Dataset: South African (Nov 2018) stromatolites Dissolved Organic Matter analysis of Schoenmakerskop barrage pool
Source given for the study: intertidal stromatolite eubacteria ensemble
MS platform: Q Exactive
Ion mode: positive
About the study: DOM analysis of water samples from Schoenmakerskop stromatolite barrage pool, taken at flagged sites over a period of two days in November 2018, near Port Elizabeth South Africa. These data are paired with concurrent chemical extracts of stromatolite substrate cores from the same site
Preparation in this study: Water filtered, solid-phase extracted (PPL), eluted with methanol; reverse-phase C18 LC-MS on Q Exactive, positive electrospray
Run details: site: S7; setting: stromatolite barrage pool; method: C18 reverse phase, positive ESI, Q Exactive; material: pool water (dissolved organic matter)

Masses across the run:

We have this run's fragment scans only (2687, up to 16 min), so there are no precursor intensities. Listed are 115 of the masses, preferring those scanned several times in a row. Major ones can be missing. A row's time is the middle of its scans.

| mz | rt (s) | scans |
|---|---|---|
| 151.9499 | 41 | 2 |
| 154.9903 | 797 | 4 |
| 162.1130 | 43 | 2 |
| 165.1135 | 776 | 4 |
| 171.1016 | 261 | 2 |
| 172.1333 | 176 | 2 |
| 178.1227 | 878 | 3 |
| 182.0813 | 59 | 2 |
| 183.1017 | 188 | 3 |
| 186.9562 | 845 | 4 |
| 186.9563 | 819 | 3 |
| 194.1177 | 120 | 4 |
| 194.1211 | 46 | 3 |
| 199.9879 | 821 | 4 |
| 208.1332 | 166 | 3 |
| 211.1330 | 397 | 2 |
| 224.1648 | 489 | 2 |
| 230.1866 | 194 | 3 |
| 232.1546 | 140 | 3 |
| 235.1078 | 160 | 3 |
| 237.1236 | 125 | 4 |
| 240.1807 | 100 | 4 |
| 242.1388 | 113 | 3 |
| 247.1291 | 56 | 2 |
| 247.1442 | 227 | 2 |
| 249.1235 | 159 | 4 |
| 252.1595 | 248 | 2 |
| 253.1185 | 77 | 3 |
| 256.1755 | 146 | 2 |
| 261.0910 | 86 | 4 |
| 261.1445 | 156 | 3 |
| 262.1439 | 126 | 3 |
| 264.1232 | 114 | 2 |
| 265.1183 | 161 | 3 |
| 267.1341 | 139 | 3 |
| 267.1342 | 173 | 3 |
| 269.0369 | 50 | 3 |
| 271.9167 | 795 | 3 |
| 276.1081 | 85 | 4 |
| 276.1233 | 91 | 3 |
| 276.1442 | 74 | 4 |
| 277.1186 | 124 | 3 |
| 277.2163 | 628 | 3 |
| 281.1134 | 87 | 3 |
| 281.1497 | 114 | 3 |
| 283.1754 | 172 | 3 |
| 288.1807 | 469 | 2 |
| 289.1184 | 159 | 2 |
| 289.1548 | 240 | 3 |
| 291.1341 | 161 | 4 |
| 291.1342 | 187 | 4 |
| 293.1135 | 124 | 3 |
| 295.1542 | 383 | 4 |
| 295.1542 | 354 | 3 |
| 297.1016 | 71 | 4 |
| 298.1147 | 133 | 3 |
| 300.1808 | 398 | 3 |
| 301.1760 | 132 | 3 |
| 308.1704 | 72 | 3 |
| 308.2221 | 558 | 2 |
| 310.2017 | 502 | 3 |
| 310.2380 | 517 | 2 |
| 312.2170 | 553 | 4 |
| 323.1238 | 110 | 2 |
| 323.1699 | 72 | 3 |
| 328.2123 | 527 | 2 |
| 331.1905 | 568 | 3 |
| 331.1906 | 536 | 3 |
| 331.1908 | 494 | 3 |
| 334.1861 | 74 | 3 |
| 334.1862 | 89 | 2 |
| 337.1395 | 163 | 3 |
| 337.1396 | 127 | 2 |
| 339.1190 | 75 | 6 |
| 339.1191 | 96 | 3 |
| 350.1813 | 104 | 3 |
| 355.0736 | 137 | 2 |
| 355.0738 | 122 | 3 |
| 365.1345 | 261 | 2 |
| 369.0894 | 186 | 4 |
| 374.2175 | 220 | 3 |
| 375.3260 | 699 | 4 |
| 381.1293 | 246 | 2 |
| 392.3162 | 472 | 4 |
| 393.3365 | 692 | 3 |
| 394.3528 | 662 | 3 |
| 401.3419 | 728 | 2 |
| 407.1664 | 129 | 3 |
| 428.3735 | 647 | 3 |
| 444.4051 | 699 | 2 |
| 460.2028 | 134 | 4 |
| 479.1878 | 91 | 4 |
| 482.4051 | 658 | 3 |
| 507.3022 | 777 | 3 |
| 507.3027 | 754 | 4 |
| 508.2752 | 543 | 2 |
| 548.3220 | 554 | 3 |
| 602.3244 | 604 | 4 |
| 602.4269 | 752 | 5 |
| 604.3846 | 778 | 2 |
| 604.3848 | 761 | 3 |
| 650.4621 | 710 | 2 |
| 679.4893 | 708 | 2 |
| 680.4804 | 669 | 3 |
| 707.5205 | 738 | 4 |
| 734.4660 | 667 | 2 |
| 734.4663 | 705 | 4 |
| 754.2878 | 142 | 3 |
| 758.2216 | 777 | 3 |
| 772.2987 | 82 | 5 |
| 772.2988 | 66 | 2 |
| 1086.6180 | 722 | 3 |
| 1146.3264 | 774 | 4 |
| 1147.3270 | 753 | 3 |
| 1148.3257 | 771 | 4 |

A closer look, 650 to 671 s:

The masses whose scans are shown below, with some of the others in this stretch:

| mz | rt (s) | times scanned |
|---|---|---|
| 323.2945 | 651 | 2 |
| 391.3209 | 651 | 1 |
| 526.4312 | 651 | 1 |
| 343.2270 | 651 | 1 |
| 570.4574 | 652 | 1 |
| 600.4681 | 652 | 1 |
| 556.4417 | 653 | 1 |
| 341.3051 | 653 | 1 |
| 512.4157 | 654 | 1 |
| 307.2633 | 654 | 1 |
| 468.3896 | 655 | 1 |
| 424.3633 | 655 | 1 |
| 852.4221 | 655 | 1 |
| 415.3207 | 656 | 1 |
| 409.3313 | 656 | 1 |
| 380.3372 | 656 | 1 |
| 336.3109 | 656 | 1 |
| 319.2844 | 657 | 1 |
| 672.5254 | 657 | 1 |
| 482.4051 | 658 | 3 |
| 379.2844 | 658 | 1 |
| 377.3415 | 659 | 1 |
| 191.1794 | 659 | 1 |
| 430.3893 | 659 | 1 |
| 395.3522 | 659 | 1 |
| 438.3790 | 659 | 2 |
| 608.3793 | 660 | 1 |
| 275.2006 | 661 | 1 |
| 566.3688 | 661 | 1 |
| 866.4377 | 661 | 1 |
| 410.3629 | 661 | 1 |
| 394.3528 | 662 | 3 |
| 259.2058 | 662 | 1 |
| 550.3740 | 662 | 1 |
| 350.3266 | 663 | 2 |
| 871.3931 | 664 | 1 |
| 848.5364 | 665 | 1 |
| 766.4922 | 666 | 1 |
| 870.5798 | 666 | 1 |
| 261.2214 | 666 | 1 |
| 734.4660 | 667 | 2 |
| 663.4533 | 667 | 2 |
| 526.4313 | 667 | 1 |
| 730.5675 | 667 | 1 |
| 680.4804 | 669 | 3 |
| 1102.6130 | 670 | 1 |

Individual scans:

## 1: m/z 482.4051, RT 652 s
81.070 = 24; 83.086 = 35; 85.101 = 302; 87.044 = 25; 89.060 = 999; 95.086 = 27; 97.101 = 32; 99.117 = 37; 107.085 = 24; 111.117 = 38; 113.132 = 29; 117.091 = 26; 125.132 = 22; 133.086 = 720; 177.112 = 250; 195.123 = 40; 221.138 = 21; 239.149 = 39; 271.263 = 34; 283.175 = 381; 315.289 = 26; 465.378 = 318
Likely formula C25H52O7 ([M+NH4]+, ion C25H56NO7+). (p = 0.98). Likely class: Organooxygen compounds.
Assigned peaks: 85.101 C6H13+; 195.123 C8H19O5+; 283.175 C12H27O7+; 465.378 C25H53O7+ (NH3 lost)

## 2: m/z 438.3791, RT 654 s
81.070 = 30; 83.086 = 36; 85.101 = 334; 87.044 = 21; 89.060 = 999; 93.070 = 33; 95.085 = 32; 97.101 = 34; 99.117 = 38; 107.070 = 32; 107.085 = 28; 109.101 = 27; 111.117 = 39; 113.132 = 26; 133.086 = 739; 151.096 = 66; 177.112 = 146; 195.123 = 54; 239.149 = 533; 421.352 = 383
Likely formula C23H48O6 ([M+NH4]+, ion C23H52NO6+). (p = 0.98). Likely class: Organooxygen compounds.
Assigned peaks: 85.101 C6H13+; 151.096 C6H15O4+; 195.123 C8H19O5+; 239.149 C10H23O6+; 421.352 C23H49O6+ (NH3 lost)

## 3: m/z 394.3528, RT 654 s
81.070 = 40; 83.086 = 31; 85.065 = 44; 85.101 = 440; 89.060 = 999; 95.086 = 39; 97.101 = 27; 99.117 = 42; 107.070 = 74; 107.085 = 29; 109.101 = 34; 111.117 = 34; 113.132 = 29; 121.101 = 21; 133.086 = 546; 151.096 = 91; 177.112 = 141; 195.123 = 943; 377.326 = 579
Likely formula C21H44O5 ([M+NH4]+, ion C21H48NO5+). (p = 0.95).
Assigned peaks: 81.070 C6H9+; 85.065 C5H9O+; 85.101 C6H13+; 99.117 C7H15+; 107.070 C4H11O3+; 151.096 C6H15O4+; 195.123 C8H19O5+; 377.326 C21H45O5+ (NH3 lost)

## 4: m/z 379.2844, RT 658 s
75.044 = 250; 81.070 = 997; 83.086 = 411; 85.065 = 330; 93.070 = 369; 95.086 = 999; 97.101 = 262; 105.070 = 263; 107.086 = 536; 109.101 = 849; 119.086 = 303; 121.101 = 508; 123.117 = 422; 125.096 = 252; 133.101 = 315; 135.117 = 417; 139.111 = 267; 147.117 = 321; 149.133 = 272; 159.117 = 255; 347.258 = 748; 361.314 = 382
Ion formula C23H39O4+; adduct and structure open. (p = 1.00).
Assigned peaks: 75.044 C3H7O2+; 81.070 C6H9+; 83.086 C6H11+; 85.065 C5H9O+; 93.070 C7H9+; 95.086 C7H11+; 97.101 C7H13+; 105.070 C8H9+; 107.086 C8H11+; 109.101 C8H13+; 119.086 C9H11+; 123.117 C9H15+; 125.096 C8H13O+; 135.117 C10H15+; 139.111 C9H15O+; 147.117 C11H15+; 149.133 C11H17+; 159.117 C12H15+; 347.258 C22H35O3+ (CH4O lost)

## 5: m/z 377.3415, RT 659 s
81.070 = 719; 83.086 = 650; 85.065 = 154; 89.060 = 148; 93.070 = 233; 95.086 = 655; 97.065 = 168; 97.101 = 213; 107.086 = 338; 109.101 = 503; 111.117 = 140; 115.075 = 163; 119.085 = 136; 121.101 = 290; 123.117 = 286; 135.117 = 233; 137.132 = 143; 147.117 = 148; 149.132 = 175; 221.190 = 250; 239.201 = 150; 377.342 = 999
Ion formula C25H45O2+; adduct and structure open. (p = 0.99).
Assigned peaks: 81.070 C6H9+; 83.086 C6H11+; 85.065 C5H9O+; 93.070 C7H9+; 95.086 C7H11+; 97.065 C6H9O+; 97.101 C7H13+; 107.086 C8H11+; 109.101 C8H13+; 111.117 C8H15+; 115.075 C6H11O2+; 119.085 C9H11+; 123.117 C9H15+; 135.117 C10H15+; 137.132 C10H17+; 147.117 C11H15+; 149.132 C11H17+; 221.190 C15H25O+; 239.201 C15H27O2+; 377.342 precursor

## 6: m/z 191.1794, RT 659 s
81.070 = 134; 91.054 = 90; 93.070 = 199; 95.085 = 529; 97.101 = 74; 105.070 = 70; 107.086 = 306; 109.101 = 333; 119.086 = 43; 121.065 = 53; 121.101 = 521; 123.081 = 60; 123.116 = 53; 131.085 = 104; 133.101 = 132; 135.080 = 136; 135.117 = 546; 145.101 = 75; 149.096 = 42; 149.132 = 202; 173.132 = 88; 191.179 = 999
Ion formula C14H23+; adduct and structure open. (p = 1.00).
Assigned peaks: 81.070 C6H9+; 91.054 C7H7+; 93.070 C7H9+ (C7H14 lost); 95.085 C7H11+ (C7H12 lost); 97.101 C7H13+ (C7H10 lost); 105.070 C8H9+ (C6H14 lost); 107.086 C8H11+ (C6H12 lost); 109.101 C8H13+ (C6H10 lost); 119.086 C9H11+ (C5H12 lost); 123.116 C9H15+ (C5H8 lost); 135.117 C10H15+ (C4H8 lost); 149.132 C11H17+ (C3H6 lost); 191.179 precursor

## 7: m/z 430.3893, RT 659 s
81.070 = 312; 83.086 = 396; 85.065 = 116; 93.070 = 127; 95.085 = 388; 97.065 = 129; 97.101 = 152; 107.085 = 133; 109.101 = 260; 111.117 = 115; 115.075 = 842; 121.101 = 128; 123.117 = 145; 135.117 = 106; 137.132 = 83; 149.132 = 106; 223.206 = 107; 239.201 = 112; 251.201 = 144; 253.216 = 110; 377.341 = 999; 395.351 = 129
Likely formula C25H48O4 ([M+NH4]+, ion C25H52NO4+). (p = 0.96).
Assigned peaks: 81.070 C6H9+; 83.086 C6H11+; 85.065 C5H9O+; 93.070 C7H9+; 95.085 C7H11+; 97.065 C6H9O+; 97.101 C7H13+; 107.085 C8H11+; 109.101 C8H13+; 111.117 C8H15+; 115.075 C6H11O2+; 123.117 C9H15+; 135.117 C10H15+; 137.132 C10H17+; 149.132 C11H17+; 223.206 C15H27O+; 377.341 C25H45O2+ (2 H2O + NH3 lost); 395.351 C25H47O3+ (H2O + NH3 lost)

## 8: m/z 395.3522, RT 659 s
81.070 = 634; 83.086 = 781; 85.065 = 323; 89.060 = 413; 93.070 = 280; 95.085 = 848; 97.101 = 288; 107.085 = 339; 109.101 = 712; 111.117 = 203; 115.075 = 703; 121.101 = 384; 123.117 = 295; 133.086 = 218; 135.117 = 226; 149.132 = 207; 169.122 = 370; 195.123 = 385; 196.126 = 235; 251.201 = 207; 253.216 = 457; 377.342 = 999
Elutes with scan 7, and together they fit one molecule, C25H48O4, as [M+NH4]+ there and [M+H-H2O]+ here. So this ion is probably C25H47O3+.
Assigned peaks: 81.070 C6H9+; 83.086 C6H11+; 85.065 C5H9O+; 93.070 C7H9+; 95.085 C7H11+; 97.101 C7H13+; 107.085 C8H11+; 109.101 C8H13+; 111.117 C8H15+; 115.075 C6H11O2+; 123.117 C9H15+; 135.117 C10H15+; 149.132 C11H17+; 169.122 C10H17O2+; 251.201 C16H27O2+; 253.216 C16H29O2+; 377.342 C25H45O2+ (H2O lost)

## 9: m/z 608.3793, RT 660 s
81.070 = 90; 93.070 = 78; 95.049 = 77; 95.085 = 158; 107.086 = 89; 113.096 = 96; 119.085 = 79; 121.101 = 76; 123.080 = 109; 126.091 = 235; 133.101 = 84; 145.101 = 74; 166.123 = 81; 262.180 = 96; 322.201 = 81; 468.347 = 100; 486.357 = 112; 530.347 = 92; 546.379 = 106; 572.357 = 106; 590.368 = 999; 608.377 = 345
Ion formula C33H54NO9+; adduct and structure open. (p = 0.93).
Assigned peaks: 81.070 C6H9+; 93.070 C7H9+; 95.049 C6H7O+; 95.085 C7H11+; 107.086 C8H11+; 113.096 C7H13O+; 119.085 C9H11+; 126.091 C7H12NO+; 166.123 C10H16NO+; 262.180 C16H24NO2+; 322.201 C18H28NO4+; 468.347 C30H46NO3+; 486.357 C30H48NO4+; 530.347 C31H48NO6+ (C2H6O3 lost); 546.379 C32H52NO6+ (CH2O3 lost); 572.357 C33H50NO7+ (2 H2O lost); 590.368 C33H52NO8+ (H2O lost); 608.377 precursor

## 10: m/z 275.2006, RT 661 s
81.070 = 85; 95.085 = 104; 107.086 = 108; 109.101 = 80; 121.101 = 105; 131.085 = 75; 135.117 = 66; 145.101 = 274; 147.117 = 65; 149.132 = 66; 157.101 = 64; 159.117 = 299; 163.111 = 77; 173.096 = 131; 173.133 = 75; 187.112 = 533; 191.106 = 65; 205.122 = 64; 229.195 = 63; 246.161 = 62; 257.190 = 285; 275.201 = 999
Ion formula C18H27O2+; adduct and structure open. (p = 1.00).
Assigned peaks: 81.070 C6H9+; 95.085 C7H11+; 107.086 C8H11+; 109.101 C8H13+; 131.085 C10H11+; 135.117 C10H15+; 147.117 C11H15+; 149.132 C11H17+; 157.101 C12H13+; 159.117 C12H15+; 163.111 C11H15O+; 173.096 C12H13O+; 173.133 C13H17+; 187.112 C13H15O+ (C5H12O lost); 191.106 C12H15O2+ (C6H12 lost); 205.122 C13H17O2+ (C5H10 lost); 229.195 C17H25+ (CH2O2 lost); 246.161 C16H22O2+•; 257.190 C18H25O+ (H2O lost); 275.201 precursor

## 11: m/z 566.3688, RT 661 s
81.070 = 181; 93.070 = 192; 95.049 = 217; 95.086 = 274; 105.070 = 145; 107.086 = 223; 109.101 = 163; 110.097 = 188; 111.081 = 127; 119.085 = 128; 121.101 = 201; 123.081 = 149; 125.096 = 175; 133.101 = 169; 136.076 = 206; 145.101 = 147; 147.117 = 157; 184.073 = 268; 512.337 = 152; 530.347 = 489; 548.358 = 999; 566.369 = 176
Ion formula C31H52NO8+; adduct and structure open. (p = 0.99).
Assigned peaks: 81.070 C6H9+; 93.070 C7H9+; 95.049 C6H7O+; 95.086 C7H11+; 105.070 C8H9+; 107.086 C8H11+; 109.101 C8H13+; 110.097 C7H12N+; 111.081 C7H11O+; 119.085 C9H11+; 125.096 C8H13O+; 136.076 C8H10NO+; 147.117 C11H15+; 512.337 C31H46NO5+ (3 H2O lost); 530.347 C31H48NO6+ (2 H2O lost); 548.358 C31H50NO7+ (H2O lost); 566.369 precursor

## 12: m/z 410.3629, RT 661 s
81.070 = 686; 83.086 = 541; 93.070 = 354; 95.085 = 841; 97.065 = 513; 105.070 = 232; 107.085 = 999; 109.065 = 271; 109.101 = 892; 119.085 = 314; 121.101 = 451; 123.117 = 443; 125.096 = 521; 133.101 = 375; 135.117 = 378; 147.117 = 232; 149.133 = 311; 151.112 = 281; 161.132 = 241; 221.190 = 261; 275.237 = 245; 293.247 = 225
Likely formula C25H44O3 ([M+NH4]+, ion C25H48NO3+). (p = 0.98).
Assigned peaks: 81.070 C6H9+; 83.086 C6H11+; 93.070 C7H9+; 95.085 C7H11+; 97.065 C6H9O+; 105.070 C8H9+; 107.085 C8H11+; 109.065 C7H9O+; 109.101 C8H13+; 119.085 C9H11+; 123.117 C9H15+; 125.096 C8H13O+; 135.117 C10H15+; 147.117 C11H15+; 149.133 C11H17+; 151.112 C10H15O+; 161.132 C12H17+; 221.190 C15H25O+; 293.247 C19H33O2+

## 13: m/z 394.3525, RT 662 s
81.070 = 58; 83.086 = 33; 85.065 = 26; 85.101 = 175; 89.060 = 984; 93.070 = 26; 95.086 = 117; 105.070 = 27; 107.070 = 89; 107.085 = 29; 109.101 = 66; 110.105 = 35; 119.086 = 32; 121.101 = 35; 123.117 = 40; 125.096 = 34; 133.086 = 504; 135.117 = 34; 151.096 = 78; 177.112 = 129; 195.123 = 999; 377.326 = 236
Likely formula C21H44O5 ([M+NH4]+, ion C21H48NO5+). (p = 0.94). Likely class: Organooxygen compounds.
Assigned peaks: 81.070 C6H9+; 85.101 C6H13+; 95.086 C7H11+; 107.070 C4H11O3+; 109.101 C8H13+; 123.117 C9H15+; 151.096 C6H15O4+; 195.123 C8H19O5+; 377.326 C21H45O5+ (NH3 lost)
Chance of each structure for C21H44O5 [M+NH4]+: 0.13 2-[2-[2-(2-tridecoxyethoxy)ethoxy]ethoxy]ethanol, CCCCCCCCCCCCCOCCOCCOCCOCCO; 0.06 2-[2-[2-(2-tridecan-7-yloxyethoxy)ethoxy]ethoxy]ethanol, CCCCCCC(CCCCCC)OCCOCCOCCOCCO; 0.04 CCCCCCCCCCCC(C)OCCOCCOCCOCCO (in silico); 0.77 not listed

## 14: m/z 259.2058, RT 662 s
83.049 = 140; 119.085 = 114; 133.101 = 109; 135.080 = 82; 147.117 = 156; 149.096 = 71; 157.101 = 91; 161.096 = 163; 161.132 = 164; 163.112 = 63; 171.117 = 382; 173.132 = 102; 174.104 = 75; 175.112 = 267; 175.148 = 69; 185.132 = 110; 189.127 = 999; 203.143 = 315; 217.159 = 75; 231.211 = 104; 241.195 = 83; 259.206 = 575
Ion formula C18H27O+; adduct and structure open. (p = 1.00).
Assigned peaks: 83.049 C5H7O+; 119.085 C9H11+; 147.117 C11H15+; 149.096 C10H13O+; 157.101 C12H13+; 161.096 C11H13O+ (C7H14 lost); 161.132 C12H17+ (C6H10O lost); 163.112 C11H15O+ (C7H12 lost); 171.117 C13H15+ (C5H12O lost); 173.132 C13H17+ (C5H10O lost); 175.112 C12H15O+ (C6H12 lost); 175.148 C13H19+ (C5H8O lost); 185.132 C14H17+ (C4H10O lost); 189.127 C13H17O+ (C5H10 lost); 203.143 C14H19O+ (C4H8 lost); 217.159 C15H21O+ (C3H6 lost); 231.211 C17H27+ (CO lost); 241.195 C18H25+ (H2O lost); 259.206 precursor

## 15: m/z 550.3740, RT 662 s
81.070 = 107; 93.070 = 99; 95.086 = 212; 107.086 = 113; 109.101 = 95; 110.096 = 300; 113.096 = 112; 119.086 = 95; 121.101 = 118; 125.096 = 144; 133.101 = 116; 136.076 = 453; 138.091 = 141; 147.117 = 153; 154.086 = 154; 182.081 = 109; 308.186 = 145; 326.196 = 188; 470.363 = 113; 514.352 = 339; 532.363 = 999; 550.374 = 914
Best ion formula, uncertain: C31H52NO7+. (p = 0.88).
Assigned peaks: 81.070 C6H9+; 93.070 C7H9+; 95.086 C7H11+; 107.086 C8H11+; 109.101 C8H13+; 110.096 C7H12N+; 113.096 C7H13O+; 119.086 C9H11+; 125.096 C8H13O+; 136.076 C8H10NO+; 138.091 C8H12NO+; 147.117 C11H15+; 154.086 C8H12NO2+; 182.081 C9H12NO3+; 308.186 C17H26NO4+; 326.196 C17H28NO5+; 470.363 C30H48NO3+ (CH4O4 lost); 514.352 C31H48NO5+ (2 H2O lost); 532.363 C31H50NO6+ (H2O lost); 550.374 precursor

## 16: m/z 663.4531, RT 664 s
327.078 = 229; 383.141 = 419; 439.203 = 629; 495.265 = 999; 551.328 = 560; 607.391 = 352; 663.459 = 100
[M+H]+, C42H63O4P, CC(C)(C)c1ccc(OP(=O)(Oc2ccc(C(C)(C)C)cc2C(C)(C)C)Oc2ccc(C(C)(C)C)cc2C(C)(C)C)c(C(C)(C)C)c1, Tris(2,4-di-tert-butylphenyl)phosphate [level 2].
Assigned peaks: 383.141 C22H24O4P+; 439.203 C26H32O4P+; 495.265 C30H40O4P+; 551.328 C34H48O4P+; 607.391 C38H56O4P+ (C4H8 lost); 663.459 precursor

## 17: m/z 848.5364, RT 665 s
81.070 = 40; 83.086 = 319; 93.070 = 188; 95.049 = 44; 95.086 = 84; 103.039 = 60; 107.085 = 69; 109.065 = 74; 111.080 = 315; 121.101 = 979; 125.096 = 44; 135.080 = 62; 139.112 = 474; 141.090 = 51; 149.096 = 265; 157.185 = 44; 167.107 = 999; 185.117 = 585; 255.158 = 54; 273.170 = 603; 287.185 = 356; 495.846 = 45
By mass alone: 167.107 C10H15O2+, 149.096 C10H13O+, 139.112 C9H15O+, 111.080 C7H11O+, 109.065 C7H9O+, 107.085 C8H11+, 103.039 C4H7O3+, 95.086 C7H11+, 93.070 C7H9+, 83.086 C6H11+. No formula scored well. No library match.

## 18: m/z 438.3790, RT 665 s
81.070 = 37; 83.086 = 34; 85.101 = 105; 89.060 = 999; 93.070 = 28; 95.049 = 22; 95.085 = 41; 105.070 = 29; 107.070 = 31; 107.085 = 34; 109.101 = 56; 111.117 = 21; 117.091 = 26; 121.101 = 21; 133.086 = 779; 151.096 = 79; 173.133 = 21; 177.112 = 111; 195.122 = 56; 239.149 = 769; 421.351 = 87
Likely formula C23H48O6 ([M+NH4]+, ion C23H52NO6+). (p = 0.94). Likely class: Organooxygen compounds.
Assigned peaks: 85.101 C6H13+; 95.085 C7H11+; 109.101 C8H13+; 151.096 C6H15O4+; 195.122 C8H19O5+; 239.149 C10H23O6+; 421.351 C23H49O6+ (NH3 lost)
Chance of each structure for C23H48O6 [M+NH4]+: 0.22 2-[2-[2-[2-(2-tridecoxyethoxy)ethoxy]ethoxy]ethoxy]ethanol, CCCCCCCCCCCCCOCCOCCOCCOCCOCCO; 0.05 CCCCCCCCCCCC(C)OCCOCCOCCOCCOCCO (in silico); 0.73 not listed

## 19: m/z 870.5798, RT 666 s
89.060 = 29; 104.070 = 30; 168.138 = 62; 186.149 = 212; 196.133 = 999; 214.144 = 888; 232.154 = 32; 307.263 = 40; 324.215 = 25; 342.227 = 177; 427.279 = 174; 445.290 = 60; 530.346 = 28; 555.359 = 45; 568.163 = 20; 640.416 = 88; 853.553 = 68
Likely formula C44H76N4O12 ([M+NH4]+, ion C44H80N5O12+). (p = 0.99). Likely class: Peptidomimetics.
Assigned peaks: 168.138 C10H18NO+; 186.149 C10H20NO2+; 196.133 C11H18NO2+; 214.144 C11H20NO3+; 307.263 C20H35O2+; 342.227 C18H32NO5+; 555.359 C24H51N4O10+; 640.416 C33H58N3O9+; 853.553 C44H77N4O12+ (NH3 lost)
Chance of each structure for C44H76N4O12 [M+NH4]+: 0.47 Verticilide A1, CCCCCC1OC(=O)C(C)N(C)C(=O)C(CCCCC)OC(=O)C(C)N(C)C(=O)C(CCCCC)OC(=O)C(C)N(C)C(=O)C(CCCCC)OC(=O)C(C)N(C)C1=O; 0.53 not listed

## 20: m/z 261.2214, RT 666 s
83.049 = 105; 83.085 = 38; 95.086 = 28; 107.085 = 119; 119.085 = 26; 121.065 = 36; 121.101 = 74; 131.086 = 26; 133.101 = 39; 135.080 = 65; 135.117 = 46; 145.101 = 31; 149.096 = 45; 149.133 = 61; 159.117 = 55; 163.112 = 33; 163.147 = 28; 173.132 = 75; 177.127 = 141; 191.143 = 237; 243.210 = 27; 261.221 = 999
Ion formula C18H29O+; adduct and structure open. (p = 1.00).
Assigned peaks: 83.049 C5H7O+; 83.085 C6H11+; 95.086 C7H11+; 107.085 C8H11+; 119.085 C9H11+; 121.065 C8H9O+; 131.086 C10H11+; 135.117 C10H15+; 149.096 C10H13O+; 149.133 C11H17+; 159.117 C12H15+; 163.112 C11H15O+ (C7H14 lost); 163.147 C12H19+ (C6H10O lost); 173.132 C13H17+ (C5H12O lost); 177.127 C12H17O+ (C6H12 lost); 191.143 C13H19O+ (C5H10 lost); 243.210 C18H27+ (H2O lost); 261.221 precursor

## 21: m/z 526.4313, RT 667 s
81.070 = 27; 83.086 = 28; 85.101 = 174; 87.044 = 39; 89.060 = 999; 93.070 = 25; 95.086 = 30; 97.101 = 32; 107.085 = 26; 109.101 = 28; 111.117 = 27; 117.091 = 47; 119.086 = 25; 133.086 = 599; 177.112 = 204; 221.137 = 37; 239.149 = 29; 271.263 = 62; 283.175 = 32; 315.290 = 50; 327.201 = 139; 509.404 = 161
Likely formula C27H56O8 ([M+NH4]+, ion C27H60NO8+). (p = 0.95). Likely class: Organooxygen compounds.
Assigned peaks: 85.101 C6H13+; 117.091 C6H13O2+; 271.263 C17H35O2+; 327.201 C14H31O8+; 509.404 C27H57O8+ (NH3 lost)
Chance of each structure for C27H56O8 [M+NH4]+: 0.19 CCCCCCCCCCCCCOCCOCCOCCOCCOCCOCCOCCO; 0.10 CCCCCCCCCCCC(C)OCCOCCOCCOCCOCCOCCOCCO (in silico); 0.71 not listed

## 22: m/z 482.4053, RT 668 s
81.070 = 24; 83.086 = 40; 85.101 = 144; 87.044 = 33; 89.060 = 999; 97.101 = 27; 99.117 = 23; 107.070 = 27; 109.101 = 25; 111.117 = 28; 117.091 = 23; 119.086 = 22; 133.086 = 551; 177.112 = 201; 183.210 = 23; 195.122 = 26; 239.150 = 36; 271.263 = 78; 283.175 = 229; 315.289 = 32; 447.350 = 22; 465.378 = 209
Likely formula C25H52O7 ([M+NH4]+, ion C25H56NO7+). (p = 0.98). Likely class: Organooxygen compounds.
Assigned peaks: 83.086 C6H11+; 85.101 C6H13+; 283.175 C12H27O7+; 465.378 C25H53O7+ (NH3 lost)

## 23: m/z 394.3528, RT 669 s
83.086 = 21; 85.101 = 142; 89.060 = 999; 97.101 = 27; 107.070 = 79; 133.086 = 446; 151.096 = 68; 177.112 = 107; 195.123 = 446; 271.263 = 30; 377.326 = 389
Likely formula C21H44O5 ([M+NH4]+, ion C21H48NO5+). (p = 0.95). Likely class: Organooxygen compounds.
Assigned peaks: 85.101 C6H13+; 107.070 C4H11O3+; 151.096 C6H15O4+; 195.123 C8H19O5+; 377.326 C21H45O5+ (NH3 lost)
Chance of each structure for C21H44O5 [M+NH4]+: 0.13 2-[2-[2-(2-tridecoxyethoxy)ethoxy]ethoxy]ethanol, CCCCCCCCCCCCCOCCOCCOCCOCCO; 0.06 2-[2-[2-(2-tridecan-7-yloxyethoxy)ethoxy]ethoxy]ethanol, CCCCCCC(CCCCCC)OCCOCCOCCOCCO; 0.04 CCCCCCCCCCCC(C)OCCOCCOCCOCCO (in silico); 0.77 not listed

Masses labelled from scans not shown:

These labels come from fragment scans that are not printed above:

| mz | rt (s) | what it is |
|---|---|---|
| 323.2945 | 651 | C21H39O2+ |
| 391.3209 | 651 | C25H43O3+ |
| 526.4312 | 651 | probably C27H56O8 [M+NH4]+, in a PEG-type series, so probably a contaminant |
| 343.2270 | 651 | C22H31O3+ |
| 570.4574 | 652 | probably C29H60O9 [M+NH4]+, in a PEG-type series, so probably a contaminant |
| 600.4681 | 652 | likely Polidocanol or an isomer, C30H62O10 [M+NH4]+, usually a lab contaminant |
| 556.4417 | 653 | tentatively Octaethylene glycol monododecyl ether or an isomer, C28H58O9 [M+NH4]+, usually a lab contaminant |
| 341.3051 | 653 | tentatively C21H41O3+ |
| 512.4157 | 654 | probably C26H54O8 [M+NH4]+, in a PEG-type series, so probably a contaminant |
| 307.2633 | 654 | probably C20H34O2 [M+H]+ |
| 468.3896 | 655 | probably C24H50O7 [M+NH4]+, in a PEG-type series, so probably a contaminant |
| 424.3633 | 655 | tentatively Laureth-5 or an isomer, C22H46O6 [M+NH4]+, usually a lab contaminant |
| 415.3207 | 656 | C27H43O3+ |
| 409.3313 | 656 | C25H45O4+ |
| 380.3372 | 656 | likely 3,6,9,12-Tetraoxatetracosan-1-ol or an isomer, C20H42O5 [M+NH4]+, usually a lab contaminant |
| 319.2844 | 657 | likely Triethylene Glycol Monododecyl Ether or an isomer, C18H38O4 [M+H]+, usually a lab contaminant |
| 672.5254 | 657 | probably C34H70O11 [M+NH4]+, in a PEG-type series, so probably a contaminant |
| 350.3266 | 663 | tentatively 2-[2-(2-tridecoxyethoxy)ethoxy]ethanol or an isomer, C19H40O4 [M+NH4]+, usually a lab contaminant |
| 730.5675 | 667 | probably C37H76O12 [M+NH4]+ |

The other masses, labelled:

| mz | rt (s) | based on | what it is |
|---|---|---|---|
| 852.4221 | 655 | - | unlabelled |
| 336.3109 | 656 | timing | probably [M+NH4]+ of the molecule that gives 319.2844 (likely Triethylene Glycol Monododecyl Ether or an isomer), usually a lab contaminant |
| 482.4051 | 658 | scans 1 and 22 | probably C25H52O7 [M+NH4]+, in a PEG-type series, so probably a contaminant |
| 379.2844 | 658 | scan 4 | C23H39O4+ |
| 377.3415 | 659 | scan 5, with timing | probably [M+H-2H2O]+ of the molecule that gives 430.3893 (C25H48O4) |
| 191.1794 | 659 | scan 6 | C14H23+ |
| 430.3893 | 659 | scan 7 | probably C25H48O4 [M+NH4]+ |
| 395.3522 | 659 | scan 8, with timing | probably [M+H-H2O]+ of the molecule that gives 430.3893 (C25H48O4) |
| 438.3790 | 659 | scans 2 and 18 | probably C23H48O6 [M+NH4]+, in a PEG-type series, so probably a contaminant |
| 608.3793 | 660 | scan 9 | C33H54NO9+ |
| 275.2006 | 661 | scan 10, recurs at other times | C18H27O2+ (perhaps background, or a peak's tail) |
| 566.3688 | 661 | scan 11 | C31H52NO8+ |
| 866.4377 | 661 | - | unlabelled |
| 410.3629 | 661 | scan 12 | probably C25H44O3 [M+NH4]+ |
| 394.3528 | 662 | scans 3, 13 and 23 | probably C21H44O5 [M+NH4]+, in a PEG-type series, so probably a contaminant |
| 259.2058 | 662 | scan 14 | C18H27O+ |
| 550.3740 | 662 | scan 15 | tentatively C31H52NO7+ |
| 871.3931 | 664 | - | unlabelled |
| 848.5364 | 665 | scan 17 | unlabelled |
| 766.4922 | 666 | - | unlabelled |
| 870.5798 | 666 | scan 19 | probably C44H76N4O12 [M+NH4]+ |
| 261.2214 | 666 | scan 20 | C18H29O+ |
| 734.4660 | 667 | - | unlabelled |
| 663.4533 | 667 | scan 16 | putatively Tris(2,4-di-tert-butylphenyl)phosphate, C42H63O4P [M+H]+, usually a lab contaminant |
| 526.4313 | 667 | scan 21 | probably C27H56O8 [M+NH4]+, in a PEG-type series, so probably a contaminant |
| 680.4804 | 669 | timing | probably [M+NH4]+ of the molecule that gives 663.4533 (putatively Tris(2,4-di-tert-butylphenyl)phosphate), usually a lab contaminant |
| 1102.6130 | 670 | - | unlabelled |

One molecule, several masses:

- At 657 s, 2 masses probably come from one molecule, likely Triethylene Glycol Monododecyl Ether or an isomer (C18H38O4), usually a lab contaminant: 319.2844 [M+H]+ and 336.3109 [M+NH4]+.
- At 659 s, 3 masses probably come from one molecule, C25H48O4: 430.3893 [M+NH4]+, 395.3522 [M+H-H2O]+ and 377.3415 [M+H-2H2O]+.
- At 667 s, 2 masses probably come from one molecule, putatively Tris(2,4-di-tert-butylphenyl)phosphate (C42H63O4P), usually a lab contaminant: 663.4533 [M+H]+ and 680.4804 [M+NH4]+.